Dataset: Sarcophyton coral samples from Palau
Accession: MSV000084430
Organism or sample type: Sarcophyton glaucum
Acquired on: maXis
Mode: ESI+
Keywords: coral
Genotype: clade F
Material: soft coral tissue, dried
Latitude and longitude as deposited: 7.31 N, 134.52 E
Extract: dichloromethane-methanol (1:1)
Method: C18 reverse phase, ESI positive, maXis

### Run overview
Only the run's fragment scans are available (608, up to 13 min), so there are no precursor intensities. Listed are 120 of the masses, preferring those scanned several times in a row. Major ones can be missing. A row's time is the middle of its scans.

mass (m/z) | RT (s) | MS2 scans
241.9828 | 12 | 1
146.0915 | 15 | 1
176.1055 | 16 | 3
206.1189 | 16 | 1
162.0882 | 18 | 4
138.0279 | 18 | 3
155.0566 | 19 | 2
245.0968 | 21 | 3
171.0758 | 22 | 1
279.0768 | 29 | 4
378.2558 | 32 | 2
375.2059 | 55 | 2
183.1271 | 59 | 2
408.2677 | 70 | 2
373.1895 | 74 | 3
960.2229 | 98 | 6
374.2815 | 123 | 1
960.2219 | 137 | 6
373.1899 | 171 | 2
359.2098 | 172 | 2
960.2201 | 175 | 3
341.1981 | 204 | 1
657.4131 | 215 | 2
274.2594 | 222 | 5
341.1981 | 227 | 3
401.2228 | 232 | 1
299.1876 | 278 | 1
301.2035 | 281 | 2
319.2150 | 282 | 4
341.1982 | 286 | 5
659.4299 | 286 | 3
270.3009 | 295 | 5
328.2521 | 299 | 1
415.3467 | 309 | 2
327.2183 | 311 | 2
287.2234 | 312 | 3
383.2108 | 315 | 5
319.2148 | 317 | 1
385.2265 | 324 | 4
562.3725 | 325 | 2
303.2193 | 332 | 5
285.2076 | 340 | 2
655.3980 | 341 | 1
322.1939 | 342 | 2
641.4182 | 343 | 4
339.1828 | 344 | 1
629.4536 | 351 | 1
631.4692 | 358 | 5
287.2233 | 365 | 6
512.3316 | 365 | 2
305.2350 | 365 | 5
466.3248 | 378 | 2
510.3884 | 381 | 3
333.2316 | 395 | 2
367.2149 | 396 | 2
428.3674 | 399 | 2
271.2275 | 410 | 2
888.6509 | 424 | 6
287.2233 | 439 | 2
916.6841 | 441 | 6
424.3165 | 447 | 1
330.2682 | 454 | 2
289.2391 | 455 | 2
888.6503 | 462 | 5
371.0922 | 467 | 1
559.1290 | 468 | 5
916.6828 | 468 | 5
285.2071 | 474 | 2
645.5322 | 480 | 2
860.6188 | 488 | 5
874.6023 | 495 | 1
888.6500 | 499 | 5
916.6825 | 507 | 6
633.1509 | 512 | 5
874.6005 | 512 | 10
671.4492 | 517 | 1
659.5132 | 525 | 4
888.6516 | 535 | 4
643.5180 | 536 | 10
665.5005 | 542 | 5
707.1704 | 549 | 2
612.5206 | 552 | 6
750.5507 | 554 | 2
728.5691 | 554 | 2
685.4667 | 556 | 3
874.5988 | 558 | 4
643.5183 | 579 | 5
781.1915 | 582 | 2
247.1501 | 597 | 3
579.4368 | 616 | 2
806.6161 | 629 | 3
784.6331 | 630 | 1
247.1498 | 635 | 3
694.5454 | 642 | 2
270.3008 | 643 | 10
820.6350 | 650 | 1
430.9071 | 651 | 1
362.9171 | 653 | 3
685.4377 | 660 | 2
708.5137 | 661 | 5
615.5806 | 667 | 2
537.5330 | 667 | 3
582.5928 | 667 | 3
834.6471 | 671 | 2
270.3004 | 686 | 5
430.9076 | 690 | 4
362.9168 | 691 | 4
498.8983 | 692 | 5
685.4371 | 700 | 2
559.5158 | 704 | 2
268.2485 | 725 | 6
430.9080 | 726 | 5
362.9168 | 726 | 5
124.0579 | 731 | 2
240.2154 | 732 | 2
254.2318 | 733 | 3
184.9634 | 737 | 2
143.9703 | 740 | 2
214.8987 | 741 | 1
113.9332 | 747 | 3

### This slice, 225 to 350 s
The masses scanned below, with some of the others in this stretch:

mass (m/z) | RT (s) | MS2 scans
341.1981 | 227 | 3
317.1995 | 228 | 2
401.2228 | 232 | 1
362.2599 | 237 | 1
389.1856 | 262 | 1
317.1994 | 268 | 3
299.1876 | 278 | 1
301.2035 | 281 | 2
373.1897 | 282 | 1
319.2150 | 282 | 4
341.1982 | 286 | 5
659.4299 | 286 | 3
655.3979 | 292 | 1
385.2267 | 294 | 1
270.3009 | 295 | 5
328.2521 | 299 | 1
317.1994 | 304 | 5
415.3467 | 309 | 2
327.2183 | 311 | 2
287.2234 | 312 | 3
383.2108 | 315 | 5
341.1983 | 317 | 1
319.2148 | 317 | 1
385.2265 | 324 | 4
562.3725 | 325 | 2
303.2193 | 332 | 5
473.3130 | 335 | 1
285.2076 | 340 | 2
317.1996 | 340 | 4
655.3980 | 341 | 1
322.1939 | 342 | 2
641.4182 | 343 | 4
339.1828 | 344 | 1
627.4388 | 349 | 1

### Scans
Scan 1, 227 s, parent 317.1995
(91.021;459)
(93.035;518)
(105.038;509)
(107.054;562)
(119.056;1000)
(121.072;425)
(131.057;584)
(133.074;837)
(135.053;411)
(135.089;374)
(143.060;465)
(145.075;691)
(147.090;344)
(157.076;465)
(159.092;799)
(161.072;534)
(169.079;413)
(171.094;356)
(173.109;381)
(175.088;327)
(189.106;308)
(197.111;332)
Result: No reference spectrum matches. No formula scored well. Low-mass fragments fit 159.092 C10H11N2+, 157.076 C10H9N2+. Commonly read as 159.092 (tryptophan immonium), though other structures fit.

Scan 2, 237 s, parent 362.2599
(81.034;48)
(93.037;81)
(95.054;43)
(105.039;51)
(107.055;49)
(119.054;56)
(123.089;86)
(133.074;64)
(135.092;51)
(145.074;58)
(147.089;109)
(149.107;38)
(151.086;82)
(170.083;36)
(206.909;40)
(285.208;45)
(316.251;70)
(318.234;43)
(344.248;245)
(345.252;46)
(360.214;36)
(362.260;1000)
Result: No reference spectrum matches. No formula scored well. Precursor loses H2O to 344.248. Low-mass fragments fit 135.092 C8H11N2+, 81.034 C5H5O+.

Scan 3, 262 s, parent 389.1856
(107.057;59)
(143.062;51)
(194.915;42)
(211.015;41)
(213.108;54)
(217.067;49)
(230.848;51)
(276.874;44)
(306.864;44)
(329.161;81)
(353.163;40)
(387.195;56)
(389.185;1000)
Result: Best ion formula, uncertain: C24H25N2O3+. This scan alone may not settle the call.

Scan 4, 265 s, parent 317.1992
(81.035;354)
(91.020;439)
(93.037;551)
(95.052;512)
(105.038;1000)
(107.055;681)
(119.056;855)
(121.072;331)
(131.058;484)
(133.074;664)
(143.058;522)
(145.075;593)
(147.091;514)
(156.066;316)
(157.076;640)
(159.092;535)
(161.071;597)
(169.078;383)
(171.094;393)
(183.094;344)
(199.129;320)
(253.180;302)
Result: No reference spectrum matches. No formula scored well. Low-mass fragments fit 159.092 C10H11N2+, 157.076 C10H9N2+. Commonly read as 159.092 (tryptophan immonium), though other structures fit.

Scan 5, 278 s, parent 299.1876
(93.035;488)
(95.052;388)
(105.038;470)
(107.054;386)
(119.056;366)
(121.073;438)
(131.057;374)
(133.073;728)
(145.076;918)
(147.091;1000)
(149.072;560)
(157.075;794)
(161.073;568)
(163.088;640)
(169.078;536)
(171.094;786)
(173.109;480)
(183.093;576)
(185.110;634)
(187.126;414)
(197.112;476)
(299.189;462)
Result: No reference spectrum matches. No formula scored well. Low-mass fragments fit 157.075 C10H9N2+, 145.076 C9H9N2+.

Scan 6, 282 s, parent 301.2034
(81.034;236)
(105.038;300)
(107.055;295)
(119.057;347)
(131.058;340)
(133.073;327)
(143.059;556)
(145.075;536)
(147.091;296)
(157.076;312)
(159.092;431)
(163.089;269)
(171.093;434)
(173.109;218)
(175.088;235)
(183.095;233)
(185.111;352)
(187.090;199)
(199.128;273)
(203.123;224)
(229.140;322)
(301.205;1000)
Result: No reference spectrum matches. No formula scored well. Low-mass fragments fit 159.092 C10H11N2+, 157.076 C10H9N2+, 147.091 C9H11N2+. Commonly read as 159.092 (tryptophan immonium), though other structures fit.

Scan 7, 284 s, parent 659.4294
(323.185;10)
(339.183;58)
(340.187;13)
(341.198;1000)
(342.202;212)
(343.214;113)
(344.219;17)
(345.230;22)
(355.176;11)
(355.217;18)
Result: Best ion formula, uncertain: C40H60NaO6+. Another ion of the same compound would help confirm this.

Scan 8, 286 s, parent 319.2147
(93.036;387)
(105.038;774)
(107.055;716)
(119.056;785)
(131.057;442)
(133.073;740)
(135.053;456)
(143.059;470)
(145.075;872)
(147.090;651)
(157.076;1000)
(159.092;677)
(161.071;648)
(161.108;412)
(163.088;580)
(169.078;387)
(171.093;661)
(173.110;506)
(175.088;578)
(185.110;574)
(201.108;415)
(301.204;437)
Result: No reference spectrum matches. No formula scored well. Precursor loses H2O to 301.204. Low-mass fragments fit 159.092 C10H11N2+, 157.076 C10H9N2+. Commonly read as 159.092 (tryptophan immonium), though other structures fit.

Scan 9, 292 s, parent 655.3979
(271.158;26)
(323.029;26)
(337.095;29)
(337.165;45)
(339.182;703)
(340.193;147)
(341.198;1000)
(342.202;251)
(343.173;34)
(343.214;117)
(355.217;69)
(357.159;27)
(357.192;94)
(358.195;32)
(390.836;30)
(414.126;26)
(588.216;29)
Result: Best ion formula, uncertain: C40H56NaO6+.

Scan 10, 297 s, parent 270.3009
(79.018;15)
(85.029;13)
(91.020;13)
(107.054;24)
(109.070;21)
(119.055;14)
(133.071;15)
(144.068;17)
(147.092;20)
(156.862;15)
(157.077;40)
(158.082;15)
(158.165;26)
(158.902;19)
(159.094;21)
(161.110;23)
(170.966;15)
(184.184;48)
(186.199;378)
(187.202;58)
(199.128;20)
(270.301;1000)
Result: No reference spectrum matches. No formula scored well.

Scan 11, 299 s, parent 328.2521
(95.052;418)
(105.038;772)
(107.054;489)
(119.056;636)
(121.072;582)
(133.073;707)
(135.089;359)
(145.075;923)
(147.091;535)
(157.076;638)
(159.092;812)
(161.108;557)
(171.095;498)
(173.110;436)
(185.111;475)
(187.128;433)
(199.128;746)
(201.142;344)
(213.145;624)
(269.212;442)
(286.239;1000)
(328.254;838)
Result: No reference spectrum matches. No formula scored well.

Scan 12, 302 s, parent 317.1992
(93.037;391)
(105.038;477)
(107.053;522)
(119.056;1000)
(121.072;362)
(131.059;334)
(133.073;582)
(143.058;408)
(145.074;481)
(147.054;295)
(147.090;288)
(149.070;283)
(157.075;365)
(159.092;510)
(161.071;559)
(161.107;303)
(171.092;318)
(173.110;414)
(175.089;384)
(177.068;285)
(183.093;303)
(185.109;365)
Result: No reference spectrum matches. No formula scored well. Low-mass fragments fit 171.092 C11H11N2+, 161.107 C10H13N2+, 159.092 C10H11N2+. Commonly read as 159.092 (tryptophan immonium), though other structures fit.

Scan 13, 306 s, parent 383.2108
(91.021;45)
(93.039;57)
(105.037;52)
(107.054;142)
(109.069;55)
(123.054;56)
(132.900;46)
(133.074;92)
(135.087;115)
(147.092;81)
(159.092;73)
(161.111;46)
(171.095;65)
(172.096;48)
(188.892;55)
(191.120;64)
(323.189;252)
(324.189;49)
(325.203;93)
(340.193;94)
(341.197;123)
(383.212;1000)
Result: Best ion formula, uncertain: C26H27N2O+. Possibly formed in the source.

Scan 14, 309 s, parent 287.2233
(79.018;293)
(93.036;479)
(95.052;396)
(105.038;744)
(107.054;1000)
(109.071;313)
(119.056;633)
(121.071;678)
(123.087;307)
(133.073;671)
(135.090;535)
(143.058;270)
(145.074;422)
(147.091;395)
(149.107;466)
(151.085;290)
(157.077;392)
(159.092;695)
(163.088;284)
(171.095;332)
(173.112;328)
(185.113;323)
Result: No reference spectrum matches. No formula scored well. Low-mass fragments fit 159.092 C10H11N2+, 79.018 C5H3O+. Commonly read as 159.092 (tryptophan immonium), though other structures fit.

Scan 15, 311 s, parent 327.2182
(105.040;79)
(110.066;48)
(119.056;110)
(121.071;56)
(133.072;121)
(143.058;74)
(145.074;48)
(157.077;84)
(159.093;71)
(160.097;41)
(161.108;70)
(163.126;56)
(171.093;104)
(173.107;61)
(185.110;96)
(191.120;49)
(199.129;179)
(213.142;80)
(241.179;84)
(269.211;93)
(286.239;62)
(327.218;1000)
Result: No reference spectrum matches. No formula scored well.

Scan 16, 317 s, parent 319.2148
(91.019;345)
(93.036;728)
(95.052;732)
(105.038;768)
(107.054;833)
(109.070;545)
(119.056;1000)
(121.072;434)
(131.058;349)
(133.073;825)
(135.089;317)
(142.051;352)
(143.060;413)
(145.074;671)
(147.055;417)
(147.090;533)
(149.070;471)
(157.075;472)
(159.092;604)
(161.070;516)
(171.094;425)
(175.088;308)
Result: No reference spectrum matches. No formula scored well. Low-mass fragments fit 159.092 C10H11N2+. Commonly read as 159.092 (tryptophan immonium), though other structures fit.

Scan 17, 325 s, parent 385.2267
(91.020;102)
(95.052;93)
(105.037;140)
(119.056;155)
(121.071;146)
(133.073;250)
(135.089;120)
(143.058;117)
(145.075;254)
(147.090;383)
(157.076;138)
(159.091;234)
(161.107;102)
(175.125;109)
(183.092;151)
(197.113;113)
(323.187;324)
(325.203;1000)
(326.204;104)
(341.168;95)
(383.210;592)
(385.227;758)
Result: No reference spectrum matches. No formula scored well. Low-mass fragments fit 161.107 C10H13N2+, 157.076 C10H9N2+.

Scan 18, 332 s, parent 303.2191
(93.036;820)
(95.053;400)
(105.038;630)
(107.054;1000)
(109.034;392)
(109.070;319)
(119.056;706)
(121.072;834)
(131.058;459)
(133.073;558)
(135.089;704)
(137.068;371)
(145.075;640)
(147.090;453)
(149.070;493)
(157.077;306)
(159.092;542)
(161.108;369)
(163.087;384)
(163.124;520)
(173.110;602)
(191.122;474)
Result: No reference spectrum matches. No formula scored well. Low-mass fragments fit 161.108 C10H13N2+, 159.092 C10H11N2+. Commonly read as 159.092 (tryptophan immonium), though other structures fit.

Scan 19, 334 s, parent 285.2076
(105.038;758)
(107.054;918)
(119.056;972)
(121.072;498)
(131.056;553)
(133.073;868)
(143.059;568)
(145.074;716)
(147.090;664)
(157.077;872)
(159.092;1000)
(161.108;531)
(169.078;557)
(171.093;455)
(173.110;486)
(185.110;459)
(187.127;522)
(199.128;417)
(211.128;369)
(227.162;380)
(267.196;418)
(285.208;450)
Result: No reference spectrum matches. No formula scored well. Precursor loses H2O to 267.196. Low-mass fragments fit 161.108 C10H13N2+, 159.092 C10H11N2+. Commonly read as 159.092 (tryptophan immonium), though other structures fit.

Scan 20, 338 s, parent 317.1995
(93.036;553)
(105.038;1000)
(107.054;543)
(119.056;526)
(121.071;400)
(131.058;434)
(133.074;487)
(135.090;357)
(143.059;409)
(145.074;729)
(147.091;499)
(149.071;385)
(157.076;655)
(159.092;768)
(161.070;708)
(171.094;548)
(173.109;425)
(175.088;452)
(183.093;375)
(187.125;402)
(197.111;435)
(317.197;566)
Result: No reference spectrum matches. No formula scored well. Low-mass fragments fit 157.076 C10H9N2+, 147.091 C9H11N2+.

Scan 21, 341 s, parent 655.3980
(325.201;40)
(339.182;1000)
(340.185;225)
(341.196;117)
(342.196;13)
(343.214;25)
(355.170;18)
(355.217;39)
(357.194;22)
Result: Ion formula C40H56NaO6+; adduct and structure open.

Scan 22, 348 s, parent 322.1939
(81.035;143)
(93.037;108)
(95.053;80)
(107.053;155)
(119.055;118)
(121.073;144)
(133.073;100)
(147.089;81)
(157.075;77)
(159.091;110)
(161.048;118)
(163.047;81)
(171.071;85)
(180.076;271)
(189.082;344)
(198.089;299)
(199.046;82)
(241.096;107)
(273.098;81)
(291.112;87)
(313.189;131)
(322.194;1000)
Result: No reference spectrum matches. No formula scored well. Low-mass fragments fit 159.091 C10H11N2+. Commonly read as 159.091 (tryptophan immonium), though other structures fit.

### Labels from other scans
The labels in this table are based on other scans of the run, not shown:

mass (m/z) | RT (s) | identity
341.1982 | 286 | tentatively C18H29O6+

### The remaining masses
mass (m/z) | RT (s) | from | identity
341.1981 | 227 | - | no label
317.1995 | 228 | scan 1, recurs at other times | no label (perhaps background, or a peak's tail)
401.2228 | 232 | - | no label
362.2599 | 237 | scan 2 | no label
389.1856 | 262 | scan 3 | tentatively C24H25N2O3+
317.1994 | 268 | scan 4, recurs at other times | no label (perhaps background, or a peak's tail)
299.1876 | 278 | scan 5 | no label
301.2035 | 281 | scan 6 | no label
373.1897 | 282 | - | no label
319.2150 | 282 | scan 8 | no label
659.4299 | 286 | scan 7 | tentatively C40H60NaO6+
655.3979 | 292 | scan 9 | tentatively C40H56NaO6+
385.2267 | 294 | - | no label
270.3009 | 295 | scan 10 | no label
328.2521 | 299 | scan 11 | no label
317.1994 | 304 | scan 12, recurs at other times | no label (perhaps background, or a peak's tail)
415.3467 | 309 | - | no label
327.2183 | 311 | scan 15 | no label
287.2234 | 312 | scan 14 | no label
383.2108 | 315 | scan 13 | tentatively C26H27N2O+
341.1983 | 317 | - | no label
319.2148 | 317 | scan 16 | no label
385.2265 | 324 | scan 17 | no label
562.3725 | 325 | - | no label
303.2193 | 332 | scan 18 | no label
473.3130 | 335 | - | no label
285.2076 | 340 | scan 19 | no label
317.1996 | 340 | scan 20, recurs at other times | no label (perhaps background, or a peak's tail)
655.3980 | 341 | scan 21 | probably C40H56NaO6+
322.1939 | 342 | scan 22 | no label
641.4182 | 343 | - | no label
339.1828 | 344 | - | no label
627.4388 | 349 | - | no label